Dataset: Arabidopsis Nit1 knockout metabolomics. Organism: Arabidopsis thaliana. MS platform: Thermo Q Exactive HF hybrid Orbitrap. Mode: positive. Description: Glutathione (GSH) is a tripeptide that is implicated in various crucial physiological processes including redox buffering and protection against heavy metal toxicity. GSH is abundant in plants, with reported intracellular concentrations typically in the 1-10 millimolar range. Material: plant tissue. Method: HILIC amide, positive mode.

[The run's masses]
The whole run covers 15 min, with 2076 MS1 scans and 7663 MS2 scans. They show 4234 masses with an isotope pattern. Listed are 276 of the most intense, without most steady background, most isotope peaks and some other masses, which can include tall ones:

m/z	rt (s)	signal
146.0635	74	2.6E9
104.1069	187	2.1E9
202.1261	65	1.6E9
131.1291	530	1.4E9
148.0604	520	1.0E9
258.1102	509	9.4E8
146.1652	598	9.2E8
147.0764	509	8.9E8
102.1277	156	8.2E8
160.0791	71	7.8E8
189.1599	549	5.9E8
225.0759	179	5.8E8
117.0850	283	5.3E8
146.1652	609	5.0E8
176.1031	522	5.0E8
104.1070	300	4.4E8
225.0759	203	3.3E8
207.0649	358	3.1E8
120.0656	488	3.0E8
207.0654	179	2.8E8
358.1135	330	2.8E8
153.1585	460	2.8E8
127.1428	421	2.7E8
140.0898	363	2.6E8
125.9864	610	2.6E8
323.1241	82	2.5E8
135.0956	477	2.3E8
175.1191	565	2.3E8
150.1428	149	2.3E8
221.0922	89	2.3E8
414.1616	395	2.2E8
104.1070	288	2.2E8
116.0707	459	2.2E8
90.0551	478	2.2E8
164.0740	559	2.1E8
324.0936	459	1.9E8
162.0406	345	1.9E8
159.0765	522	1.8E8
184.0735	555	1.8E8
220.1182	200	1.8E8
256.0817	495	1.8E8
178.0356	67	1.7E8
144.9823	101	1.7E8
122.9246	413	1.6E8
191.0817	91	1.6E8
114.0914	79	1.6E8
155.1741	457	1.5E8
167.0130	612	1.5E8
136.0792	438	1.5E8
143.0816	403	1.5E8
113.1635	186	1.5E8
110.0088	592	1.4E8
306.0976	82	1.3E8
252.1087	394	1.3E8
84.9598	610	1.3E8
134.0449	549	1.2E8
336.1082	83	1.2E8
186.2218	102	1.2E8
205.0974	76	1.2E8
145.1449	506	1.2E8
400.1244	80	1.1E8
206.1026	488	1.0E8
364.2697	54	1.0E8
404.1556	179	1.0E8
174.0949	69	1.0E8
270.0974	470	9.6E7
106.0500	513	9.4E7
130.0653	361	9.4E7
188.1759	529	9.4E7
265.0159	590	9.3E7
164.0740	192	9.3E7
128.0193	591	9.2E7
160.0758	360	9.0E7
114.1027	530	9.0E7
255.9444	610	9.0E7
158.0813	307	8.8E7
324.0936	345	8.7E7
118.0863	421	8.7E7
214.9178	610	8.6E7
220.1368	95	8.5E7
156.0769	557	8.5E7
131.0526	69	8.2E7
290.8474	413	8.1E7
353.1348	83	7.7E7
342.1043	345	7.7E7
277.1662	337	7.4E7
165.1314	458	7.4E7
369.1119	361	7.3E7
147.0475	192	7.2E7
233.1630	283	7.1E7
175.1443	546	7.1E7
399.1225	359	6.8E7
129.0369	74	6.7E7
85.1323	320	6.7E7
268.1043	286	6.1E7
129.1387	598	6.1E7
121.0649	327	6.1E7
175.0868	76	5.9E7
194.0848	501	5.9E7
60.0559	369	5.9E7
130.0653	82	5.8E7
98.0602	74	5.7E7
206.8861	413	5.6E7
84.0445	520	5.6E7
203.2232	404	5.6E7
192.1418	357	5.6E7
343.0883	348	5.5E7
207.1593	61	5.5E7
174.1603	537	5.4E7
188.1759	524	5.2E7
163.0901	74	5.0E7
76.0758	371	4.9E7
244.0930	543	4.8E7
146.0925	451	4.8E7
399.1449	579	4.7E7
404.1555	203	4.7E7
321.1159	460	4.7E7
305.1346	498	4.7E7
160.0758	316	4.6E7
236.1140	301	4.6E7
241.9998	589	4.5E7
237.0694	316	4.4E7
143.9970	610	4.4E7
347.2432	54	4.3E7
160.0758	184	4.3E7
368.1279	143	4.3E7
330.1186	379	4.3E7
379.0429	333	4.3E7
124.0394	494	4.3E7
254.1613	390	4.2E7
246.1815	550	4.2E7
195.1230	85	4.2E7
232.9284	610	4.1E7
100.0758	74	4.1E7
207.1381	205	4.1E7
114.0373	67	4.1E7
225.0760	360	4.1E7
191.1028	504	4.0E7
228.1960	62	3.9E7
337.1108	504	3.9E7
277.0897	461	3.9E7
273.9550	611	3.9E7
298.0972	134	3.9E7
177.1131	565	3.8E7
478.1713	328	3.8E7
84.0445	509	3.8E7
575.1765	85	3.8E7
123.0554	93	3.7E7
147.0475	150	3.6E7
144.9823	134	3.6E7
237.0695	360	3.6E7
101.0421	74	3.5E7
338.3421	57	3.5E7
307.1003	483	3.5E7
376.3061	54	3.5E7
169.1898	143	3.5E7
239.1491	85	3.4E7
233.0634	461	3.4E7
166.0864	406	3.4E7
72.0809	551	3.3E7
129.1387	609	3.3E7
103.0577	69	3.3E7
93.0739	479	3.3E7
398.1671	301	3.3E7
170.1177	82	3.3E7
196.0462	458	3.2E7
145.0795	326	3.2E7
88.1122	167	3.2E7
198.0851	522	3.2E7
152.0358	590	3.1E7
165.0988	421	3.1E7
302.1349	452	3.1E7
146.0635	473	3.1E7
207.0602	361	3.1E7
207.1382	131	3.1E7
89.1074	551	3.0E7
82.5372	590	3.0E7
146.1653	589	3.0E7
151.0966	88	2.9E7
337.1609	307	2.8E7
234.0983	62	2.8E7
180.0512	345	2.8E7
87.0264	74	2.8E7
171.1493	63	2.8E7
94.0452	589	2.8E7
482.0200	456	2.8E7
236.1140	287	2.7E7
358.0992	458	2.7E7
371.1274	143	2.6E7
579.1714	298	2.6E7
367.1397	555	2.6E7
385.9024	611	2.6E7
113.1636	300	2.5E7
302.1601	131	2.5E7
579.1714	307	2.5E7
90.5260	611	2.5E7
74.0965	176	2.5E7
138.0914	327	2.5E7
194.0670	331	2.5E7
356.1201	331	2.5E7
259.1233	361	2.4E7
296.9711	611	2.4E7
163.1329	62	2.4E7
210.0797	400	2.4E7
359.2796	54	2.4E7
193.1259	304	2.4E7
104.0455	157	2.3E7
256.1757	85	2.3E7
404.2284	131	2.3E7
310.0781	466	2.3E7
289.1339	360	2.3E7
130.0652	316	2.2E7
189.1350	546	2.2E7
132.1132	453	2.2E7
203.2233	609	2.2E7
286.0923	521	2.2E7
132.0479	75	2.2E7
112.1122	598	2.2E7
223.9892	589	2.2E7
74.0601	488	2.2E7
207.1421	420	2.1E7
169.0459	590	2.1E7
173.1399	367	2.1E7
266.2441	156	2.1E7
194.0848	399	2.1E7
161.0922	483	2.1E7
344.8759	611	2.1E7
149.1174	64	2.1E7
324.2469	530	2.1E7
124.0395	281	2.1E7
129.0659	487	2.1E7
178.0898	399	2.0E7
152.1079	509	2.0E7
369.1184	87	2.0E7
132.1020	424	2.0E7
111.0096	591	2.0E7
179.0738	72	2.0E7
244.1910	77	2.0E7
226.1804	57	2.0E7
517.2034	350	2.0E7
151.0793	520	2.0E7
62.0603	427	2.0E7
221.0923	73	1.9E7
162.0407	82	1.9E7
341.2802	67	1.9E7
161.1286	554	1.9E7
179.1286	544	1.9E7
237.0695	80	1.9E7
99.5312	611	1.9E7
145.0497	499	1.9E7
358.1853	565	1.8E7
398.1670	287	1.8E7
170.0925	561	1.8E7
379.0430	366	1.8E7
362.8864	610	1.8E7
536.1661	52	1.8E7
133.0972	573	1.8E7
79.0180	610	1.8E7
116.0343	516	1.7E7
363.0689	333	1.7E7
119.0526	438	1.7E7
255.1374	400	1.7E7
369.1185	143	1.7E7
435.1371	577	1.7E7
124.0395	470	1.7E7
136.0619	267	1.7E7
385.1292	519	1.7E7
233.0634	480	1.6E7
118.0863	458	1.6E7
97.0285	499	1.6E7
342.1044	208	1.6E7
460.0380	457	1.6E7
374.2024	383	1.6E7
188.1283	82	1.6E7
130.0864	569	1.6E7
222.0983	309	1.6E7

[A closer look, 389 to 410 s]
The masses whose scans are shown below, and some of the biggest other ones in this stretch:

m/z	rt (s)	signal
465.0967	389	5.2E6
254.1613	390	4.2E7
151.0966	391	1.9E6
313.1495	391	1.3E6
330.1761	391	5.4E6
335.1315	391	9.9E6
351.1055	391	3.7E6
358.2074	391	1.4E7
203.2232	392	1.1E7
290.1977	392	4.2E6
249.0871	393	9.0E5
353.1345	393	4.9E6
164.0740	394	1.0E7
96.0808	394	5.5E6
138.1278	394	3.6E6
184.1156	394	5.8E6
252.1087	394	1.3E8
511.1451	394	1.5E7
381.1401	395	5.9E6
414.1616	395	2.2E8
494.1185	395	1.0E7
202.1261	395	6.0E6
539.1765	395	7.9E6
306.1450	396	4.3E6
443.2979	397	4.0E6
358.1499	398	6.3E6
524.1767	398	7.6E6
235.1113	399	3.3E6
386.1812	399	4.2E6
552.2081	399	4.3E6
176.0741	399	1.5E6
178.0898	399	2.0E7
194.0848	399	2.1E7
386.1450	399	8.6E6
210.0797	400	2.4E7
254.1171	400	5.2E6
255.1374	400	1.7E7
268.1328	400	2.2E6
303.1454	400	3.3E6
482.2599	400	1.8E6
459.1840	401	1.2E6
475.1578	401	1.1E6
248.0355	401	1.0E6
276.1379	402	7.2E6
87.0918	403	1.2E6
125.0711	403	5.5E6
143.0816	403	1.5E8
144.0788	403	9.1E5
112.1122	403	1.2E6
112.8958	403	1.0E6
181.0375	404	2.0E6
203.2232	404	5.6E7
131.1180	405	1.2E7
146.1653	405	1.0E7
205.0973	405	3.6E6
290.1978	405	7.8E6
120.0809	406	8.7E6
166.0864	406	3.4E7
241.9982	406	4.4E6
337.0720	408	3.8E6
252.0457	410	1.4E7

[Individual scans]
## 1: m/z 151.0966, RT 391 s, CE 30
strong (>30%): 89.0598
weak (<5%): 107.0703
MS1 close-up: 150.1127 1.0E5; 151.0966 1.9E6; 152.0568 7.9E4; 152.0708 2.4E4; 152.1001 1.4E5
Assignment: The ion is C6H15O4+. Estimated probability 1.00.
Assigned peaks:
- 89.0598 = C4H9O2+ (loss of C2H6O2)

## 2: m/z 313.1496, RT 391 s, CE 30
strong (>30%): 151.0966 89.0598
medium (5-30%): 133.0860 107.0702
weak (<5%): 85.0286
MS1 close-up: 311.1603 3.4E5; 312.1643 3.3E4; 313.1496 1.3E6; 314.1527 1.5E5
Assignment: Ion C12H25O9+, likely [M+H]+ of C12H24O9; structure open. Estimated probability 0.99.
Assigned peaks:
- 85.0286 = C4H5O2+
- 89.0598 = C4H9O2+
- 107.0702 = C4H11O3+
- 133.0860 = C6H13O3+
- 151.0966 = C6H15O4+
Chance of each structure for C12H24O9 [M+H]+:
- OCCOCCOCCOC1OC(CO)C(O)C(O)C1O (in silico), p=20%
- none of these, p=80%

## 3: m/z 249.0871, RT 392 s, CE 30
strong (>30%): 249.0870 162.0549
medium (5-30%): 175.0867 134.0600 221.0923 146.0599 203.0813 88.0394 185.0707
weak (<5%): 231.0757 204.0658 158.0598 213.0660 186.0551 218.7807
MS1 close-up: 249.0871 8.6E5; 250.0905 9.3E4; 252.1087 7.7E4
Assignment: Ion C12H13N2O4+, likely [M+H]+ of C12H12N2O4; structure open. Estimated probability 0.71.
Assigned peaks:
- 88.0394 = C3H6NO2+
- 134.0600 = C8H8NO+
- 146.0599 = C9H8NO+
- 158.0598 = C10H8NO+ (loss of C2H5NO3)
- 162.0549 = C9H8NO2+ (loss of C3H5NO2)
- 175.0867 = C10H11N2O+ (loss of C2H2O3)
- 185.0707 = C11H9N2O+ (loss of CH2O2 + H2O)
- 186.0551 = C11H8NO2+ (loss of CH5NO2)
- 203.0813 = C11H11N2O2+ (loss of CH2O2)
- 204.0658 = C11H10NO3+ (loss of CH3NO)
- 213.0660 = C12H9N2O2+ (loss of 2 H2O)
- 221.0923 = C11H13N2O3+ (loss of CO)
- 231.0757 = C12H11N2O3+ (loss of H2O)
- 249.0870 = precursor
Chance of each structure for C12H12N2O4 [M+H]+:
- 2-formamido-3-(5-hydroxy-1H-indol-3-yl)propanoic acid, O=CNC(Cc1c[nH]c2ccc(O)cc12)C(=O)O, p=43%
- none of these, p=57%

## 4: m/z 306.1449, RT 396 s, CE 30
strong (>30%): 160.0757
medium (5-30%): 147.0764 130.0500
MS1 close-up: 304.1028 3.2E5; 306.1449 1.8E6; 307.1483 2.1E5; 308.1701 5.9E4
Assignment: Ion C15H20N3O4+, likely [M+H]+ of C15H19N3O4; structure open. Estimated probability 0.98. Likely class: Carboxylic acids and derivatives.
Assigned peaks:
- 130.0500 = C5H8NO3+
- 147.0764 = C5H11N2O3+
- 160.0757 = C10H10NO+
Chance of each structure for C15H19N3O4 [M+H]+:
- NC(=O)CCC(NCCc1c[nH]c2ccc(O)cc12)C(=O)O, p=10%
- NC(CCC(=O)NCCc1c[nH]c2ccc(O)cc12)C(=O)O, p=7%
- none of these, p=83%

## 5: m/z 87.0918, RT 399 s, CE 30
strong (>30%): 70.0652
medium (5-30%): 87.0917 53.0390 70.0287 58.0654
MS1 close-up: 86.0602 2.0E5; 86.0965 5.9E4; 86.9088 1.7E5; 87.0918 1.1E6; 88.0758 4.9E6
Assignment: Ion formula probably C4H11N2+. The call may need more than this one scan. Estimated probability 0.76.
Assigned peaks:
- 58.0654 = C3H8N+ (loss of CH3N)
- 70.0652 = C4H8N+ (loss of NH3)
- 87.0917 = precursor
Chance of each structure for C4H10N2 [M+H]+:
- 2-methylprop-1-ene-1,1-diamine, CC(C)=C(N)N, p=8%
- 1-imino-2-methylpropan-2-amine, CC(C)(N)C=N, p=3%
- but-3-ene-1,1-diamine, C=CCC(N)N, p=3%
- 2-(methylideneamino)propan-2-amine, C=NC(C)(C)N, p=3%
- none of these, p=83%

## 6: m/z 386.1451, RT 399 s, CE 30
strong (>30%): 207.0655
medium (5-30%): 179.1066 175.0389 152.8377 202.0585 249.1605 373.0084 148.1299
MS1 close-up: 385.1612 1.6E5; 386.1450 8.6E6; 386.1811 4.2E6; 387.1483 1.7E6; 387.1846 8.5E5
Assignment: The ion is C17H24NO9+. Estimated probability 0.97.
Assigned peaks:
- 175.0389 = C10H7O3+
- 179.1066 = C11H15O2+
- 207.0655 = C11H11O4+

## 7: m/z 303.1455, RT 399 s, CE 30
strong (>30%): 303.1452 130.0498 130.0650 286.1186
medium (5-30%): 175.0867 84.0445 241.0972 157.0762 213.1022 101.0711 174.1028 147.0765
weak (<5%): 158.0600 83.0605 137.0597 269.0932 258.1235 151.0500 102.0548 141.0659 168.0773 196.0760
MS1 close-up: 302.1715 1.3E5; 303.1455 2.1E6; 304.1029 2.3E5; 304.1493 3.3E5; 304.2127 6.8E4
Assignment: The ion is C15H19N4O3+. Estimated probability 0.95. Likely class: Carboxylic acids and derivatives.
Assigned peaks:
- 83.0605 = C4H7N2+
- 84.0445 = C4H6NO+
- 101.0711 = C4H9N2O+
- 130.0498 = C5H8NO3+
- 130.0650 = C9H8N+
- 137.0597 = C8H9O2+
- 147.0765 = C5H11N2O3+
- 157.0762 = C10H9N2+
- 158.0600 = C10H8NO+
- 174.1028 = C10H12N3+
- 175.0867 = C10H11N2O+
- 213.1022 = C13H13N2O+ (loss of C2H6N2O2)
- 241.0972 = C14H13N2O2+ (loss of CH6N2O)
- 286.1186 = C15H16N3O3+ (loss of NH3)
- 303.1452 = precursor

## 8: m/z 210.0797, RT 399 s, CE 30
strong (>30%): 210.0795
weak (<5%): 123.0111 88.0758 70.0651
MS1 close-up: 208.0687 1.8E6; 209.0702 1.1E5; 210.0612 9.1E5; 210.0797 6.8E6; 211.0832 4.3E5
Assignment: [M+H]+ of C7H15NO4S; best candidate, uncertain: 3[N-Morpholino]propane sulfonic acid, O=S(=O)(O)CCCN1CCOCC1. Estimated probability 0.68.
Assigned peaks:
- 70.0651 = C4H8N+
- 88.0758 = C4H10NO+
- 123.0111 = C3H7O3S+ (loss of C4H9NO)
- 210.0795 = precursor
Chance of each structure for C7H15NO4S [M+H]+:
- 3[N-Morpholino]propane sulfonic acid, O=S(=O)(O)CCCN1CCOCC1, p=68%
- none of these, p=32%

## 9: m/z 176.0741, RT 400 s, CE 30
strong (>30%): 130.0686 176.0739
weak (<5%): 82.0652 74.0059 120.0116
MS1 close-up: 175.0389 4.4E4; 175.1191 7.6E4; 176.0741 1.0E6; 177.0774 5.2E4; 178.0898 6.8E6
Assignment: The ion is C7H14NO2S+. Estimated probability 1.00.
Assigned peaks:
- 82.0652 = C5H8N+ (loss of C2H6O2S)
- 130.0686 = C6H12NS+ (loss of CH2O2)
- 176.0739 = precursor
Chance of each structure for C7H13NO2S [M+H]+:
- CSNC(CC1CC1)C(=O)O (in silico), p=14%
- CSNC1CC(C)(C)OC1=O (in silico), p=4%
- none of these, p=82%

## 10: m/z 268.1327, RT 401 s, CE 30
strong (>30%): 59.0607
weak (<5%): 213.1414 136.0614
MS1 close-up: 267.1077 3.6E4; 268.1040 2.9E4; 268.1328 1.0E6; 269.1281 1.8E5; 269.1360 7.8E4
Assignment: Ion formula probably C9H22N3O4S+. Another ion of the same compound would help confirm this. Estimated probability 0.87.
Assigned peaks:
- 59.0607 = C2H7N2+

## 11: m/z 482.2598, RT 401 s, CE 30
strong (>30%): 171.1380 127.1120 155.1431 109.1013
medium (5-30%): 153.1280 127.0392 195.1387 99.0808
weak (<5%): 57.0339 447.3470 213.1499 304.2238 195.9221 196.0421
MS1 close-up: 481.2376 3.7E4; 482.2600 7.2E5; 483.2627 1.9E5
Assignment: Ion C21H40NO11+, likely [M+NH4]+ of C21H36O11; structure open. Estimated probability 0.71.
Assigned peaks:
- 57.0339 = C3H5O+
- 99.0808 = C6H11O+
- 109.1013 = C8H13+
- 127.0392 = C6H7O3+
- 127.1120 = C8H15O+
- 153.1280 = C10H17O+
- 155.1431 = C10H19O+
- 171.1380 = C10H19O2+
- 195.1387 = C12H19O2+

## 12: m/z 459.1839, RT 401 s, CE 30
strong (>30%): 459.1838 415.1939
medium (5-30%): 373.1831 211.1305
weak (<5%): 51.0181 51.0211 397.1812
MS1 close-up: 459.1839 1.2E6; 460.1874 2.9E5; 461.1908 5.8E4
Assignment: Ion C19H32NaO11+, likely [M+Na]+ of C19H32O11; structure open. Estimated probability 0.86.
Assigned peaks:
- 211.1305 = C10H20NaO3+
- 373.1831 = C16H30NaO8+ (loss of C3H2O3)
- 415.1939 = C18H32NaO9+ (loss of CO2)
- 459.1838 = precursor

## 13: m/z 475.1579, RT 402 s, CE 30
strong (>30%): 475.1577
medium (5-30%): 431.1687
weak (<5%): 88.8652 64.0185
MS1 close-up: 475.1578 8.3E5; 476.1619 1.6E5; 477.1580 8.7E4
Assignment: Appears at about the same time as scan 12, and together they fit one molecule, C19H32O11, as [M+Na]+ there and [M+K]+ here. Without that clue: Ion formula probably C22H28NaO10+. Estimated probability 0.52.
Assigned peaks:
- 431.1687 = C21H28NaO8+ (loss of CO2)
- 475.1577 = precursor

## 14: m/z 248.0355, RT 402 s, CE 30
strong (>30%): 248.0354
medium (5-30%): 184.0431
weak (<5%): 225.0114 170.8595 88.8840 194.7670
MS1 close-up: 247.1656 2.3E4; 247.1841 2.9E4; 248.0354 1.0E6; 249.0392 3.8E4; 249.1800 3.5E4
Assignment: Appears at about the same time as scan 8, and together they fit one molecule, C7H15NO4S, as [M+H]+ there and [M+K]+ here. So this ion is probably C7H15KNO4S+.

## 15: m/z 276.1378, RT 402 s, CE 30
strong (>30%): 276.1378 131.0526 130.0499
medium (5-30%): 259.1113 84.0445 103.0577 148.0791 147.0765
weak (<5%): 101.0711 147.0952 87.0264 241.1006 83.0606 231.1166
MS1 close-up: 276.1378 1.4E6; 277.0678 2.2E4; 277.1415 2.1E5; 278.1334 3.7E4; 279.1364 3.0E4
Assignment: Ion formula probably C11H22N3O3S+. Estimated probability 0.68.
Assigned peaks:
- 84.0445 = C4H6NO+
- 101.0711 = C4H9N2O+
- 103.0577 = C5H11S+
- 130.0499 = C5H8NO3+
- 131.0526 = C6H11OS+
- 147.0765 = C5H11N2O3+
- 147.0952 = C6H15N2S+
- 148.0791 = C6H14NOS+
- 259.1113 = C11H19N2O3S+ (loss of NH3)
- 276.1378 = precursor

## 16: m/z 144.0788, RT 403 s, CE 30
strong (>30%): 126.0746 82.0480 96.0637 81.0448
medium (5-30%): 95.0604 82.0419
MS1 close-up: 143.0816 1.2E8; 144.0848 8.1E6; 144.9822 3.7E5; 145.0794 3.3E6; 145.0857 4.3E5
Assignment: Fragments with one fitting formula: 81.0448 C4H5N2+. The spectrum may be mixed.

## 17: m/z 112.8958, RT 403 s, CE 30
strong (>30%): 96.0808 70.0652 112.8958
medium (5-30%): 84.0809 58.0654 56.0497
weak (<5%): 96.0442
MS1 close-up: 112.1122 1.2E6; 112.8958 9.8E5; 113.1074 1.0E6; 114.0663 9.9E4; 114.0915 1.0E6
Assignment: No confident match or formula. The spectrum may be mixed.

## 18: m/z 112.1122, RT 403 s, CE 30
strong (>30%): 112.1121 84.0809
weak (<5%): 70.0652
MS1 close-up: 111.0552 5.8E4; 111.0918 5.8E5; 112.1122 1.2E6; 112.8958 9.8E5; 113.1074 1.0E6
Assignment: The ion is C7H14N+. May be an in-source fragment. Estimated probability 1.00.
Assigned peaks:
- 70.0652 = C4H8N+ (loss of C3H6)
- 84.0809 = C5H10N+ (loss of C2H4)
- 112.1121 = precursor

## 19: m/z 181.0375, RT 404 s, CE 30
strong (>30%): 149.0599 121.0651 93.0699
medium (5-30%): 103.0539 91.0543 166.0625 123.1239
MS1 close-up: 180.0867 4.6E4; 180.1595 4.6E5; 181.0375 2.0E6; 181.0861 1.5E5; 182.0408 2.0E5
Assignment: The ion is C6H10KN2O2+. Another ion of the same compound would help confirm this. Much of the strong signal is not assigned to this ion.

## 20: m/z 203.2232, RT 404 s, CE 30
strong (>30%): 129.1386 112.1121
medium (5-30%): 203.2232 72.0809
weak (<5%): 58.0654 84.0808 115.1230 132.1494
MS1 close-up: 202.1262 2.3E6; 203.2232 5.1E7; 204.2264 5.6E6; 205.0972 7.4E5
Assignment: Ion C10H27N4+, likely [M+H]+ of C10H26N4; structure open. Estimated probability 1.00. Likely class: Organonitrogen compounds.
Assigned peaks:
- 58.0654 = C3H8N+
- 72.0809 = C4H10N+
- 84.0808 = C5H10N+
- 129.1386 = C7H17N2+ (loss of C3H10N2)
- 203.2232 = precursor

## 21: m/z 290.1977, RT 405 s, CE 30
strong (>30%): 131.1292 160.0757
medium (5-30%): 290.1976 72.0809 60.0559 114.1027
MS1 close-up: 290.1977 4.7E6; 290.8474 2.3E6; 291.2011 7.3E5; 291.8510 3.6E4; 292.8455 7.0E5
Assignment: Formula candidates: C15H24N5O+ 0.88. Top candidate: [M+H]+ of C15H23N5O. Under C15H24N5O+: assigned ions: 160.0757 C10H10NO+, 131.1292 C5H15N4+, 114.1027 C5H12N3+, 72.0809 C4H10N+.

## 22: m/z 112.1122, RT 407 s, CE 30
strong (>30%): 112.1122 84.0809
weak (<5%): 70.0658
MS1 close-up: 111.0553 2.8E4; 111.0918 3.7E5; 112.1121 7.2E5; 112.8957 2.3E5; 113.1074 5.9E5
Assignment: The ion is C7H14N+. May be an in-source fragment. Estimated probability 0.98.
Assigned peaks:
- 84.0809 = C5H10N+ (loss of C2H4)
- 112.1122 = precursor

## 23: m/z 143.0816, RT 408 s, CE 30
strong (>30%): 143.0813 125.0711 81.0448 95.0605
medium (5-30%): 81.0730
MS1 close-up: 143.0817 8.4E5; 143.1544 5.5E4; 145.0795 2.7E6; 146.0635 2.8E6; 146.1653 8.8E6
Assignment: Ion C6H11N2O2+, likely [M+H]+ of C6H10N2O2; structure open. Estimated probability 0.98.
Assigned peaks:
- 81.0448 = C4H5N2+ (loss of C2H6O2)
- 95.0605 = C5H7N2+ (loss of CH4O2)
- 125.0711 = C6H9N2O+ (loss of H2O)
- 143.0813 = precursor

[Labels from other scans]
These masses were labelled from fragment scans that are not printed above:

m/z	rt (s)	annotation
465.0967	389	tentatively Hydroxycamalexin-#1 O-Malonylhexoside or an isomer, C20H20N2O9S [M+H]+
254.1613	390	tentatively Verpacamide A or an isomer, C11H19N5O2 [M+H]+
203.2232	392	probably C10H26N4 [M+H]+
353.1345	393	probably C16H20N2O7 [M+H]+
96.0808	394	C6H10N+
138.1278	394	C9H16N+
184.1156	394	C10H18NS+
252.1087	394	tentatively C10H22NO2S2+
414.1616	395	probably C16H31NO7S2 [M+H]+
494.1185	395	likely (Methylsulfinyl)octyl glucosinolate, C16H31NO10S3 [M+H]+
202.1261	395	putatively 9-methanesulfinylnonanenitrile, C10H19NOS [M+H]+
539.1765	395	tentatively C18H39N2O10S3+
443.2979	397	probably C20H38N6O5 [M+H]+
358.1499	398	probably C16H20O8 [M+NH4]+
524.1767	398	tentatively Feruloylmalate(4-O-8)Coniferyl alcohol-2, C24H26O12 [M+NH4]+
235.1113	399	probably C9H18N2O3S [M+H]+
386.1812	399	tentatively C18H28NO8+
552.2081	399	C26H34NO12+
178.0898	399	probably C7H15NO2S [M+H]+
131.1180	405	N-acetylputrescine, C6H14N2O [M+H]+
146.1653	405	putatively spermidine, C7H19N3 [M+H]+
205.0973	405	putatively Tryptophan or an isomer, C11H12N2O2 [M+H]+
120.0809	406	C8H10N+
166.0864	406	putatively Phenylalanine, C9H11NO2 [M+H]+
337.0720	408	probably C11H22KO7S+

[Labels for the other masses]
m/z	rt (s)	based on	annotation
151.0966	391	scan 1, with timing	C6H15O4+, probably an in-source fragment of the molecule that gives 313.1495 (C12H24O9)
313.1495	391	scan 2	probably C12H24O9 [M+H]+
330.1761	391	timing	probably [M+NH4]+ of the molecule that gives 313.1495 (C12H24O9)
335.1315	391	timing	probably [M+Na]+ of the molecule that gives 313.1495 (C12H24O9)
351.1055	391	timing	probably [M+K]+ of the molecule that gives 313.1495 (C12H24O9)
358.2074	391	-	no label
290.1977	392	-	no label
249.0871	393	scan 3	probably C12H12N2O4 [M+H]+
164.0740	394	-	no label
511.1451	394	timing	probably [M+NH4]+ of the molecule that gives 494.1185 (likely (Methylsulfinyl)octyl glucosinolate)
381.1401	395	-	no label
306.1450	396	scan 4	probably C15H19N3O4 [M+H]+
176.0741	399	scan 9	C7H14NO2S+
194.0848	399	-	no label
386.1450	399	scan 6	C17H24NO9+
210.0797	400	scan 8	tentatively 3[N-Morpholino]propane sulfonic acid, C7H15NO4S [M+H]+, usually a lab contaminant
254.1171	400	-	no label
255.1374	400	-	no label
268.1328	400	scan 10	tentatively C9H22N3O4S+
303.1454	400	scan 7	C15H19N4O3+
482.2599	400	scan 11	probably C21H36O11 [M+NH4]+
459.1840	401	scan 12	probably C19H32O11 [M+Na]+
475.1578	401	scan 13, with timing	tentatively C22H28NaO10+, though it may just be [M+K]+ of the molecule that gives 459.1840 (C19H32O11)
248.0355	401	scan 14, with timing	probably [M+K]+ of the molecule that gives 210.0797 (tentatively 3[N-Morpholino]propane sulfonic acid), usually a lab contaminant
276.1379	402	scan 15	tentatively C11H22N3O3S+
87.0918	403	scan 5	tentatively C4H11N2+
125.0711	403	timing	probably [M+H-H2O]+ of the molecule that gives 143.0816 (C6H10N2O2)
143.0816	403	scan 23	probably C6H10N2O2 [M+H]+
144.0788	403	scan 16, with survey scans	probably an isotope peak of 143.0816
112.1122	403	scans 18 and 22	C7H14N+
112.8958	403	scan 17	no label
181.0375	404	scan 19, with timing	probably [M+K]+ of the molecule that gives 143.0816 (C6H10N2O2)
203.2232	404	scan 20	probably C10H26N4 [M+H]+
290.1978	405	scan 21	no label
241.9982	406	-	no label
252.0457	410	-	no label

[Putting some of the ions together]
- At 391 s, 5 masses probably come from one molecule, C12H24O9: 313.1495 [M+H]+, 335.1315 [M+Na]+, 330.1761 [M+NH4]+, 351.1055 [M+K]+ and 151.0966 fragment.
- At 395 s, 2 masses probably come from one molecule, likely (Methylsulfinyl)octyl glucosinolate (C16H31NO10S3): 494.1185 [M+H]+ and 511.1451 [M+NH4]+.
- At 400 s, 2 masses probably come from one molecule, tentatively 3[N-Morpholino]propane sulfonic acid (C7H15NO4S), usually a lab contaminant: 210.0797 [M+H]+ and 248.0355 [M+K]+.
- At 403 s, 3 masses probably come from one molecule, C6H10N2O2: 143.0816 [M+H]+, 181.0375 [M+K]+ and 125.0711 [M+H-H2O]+.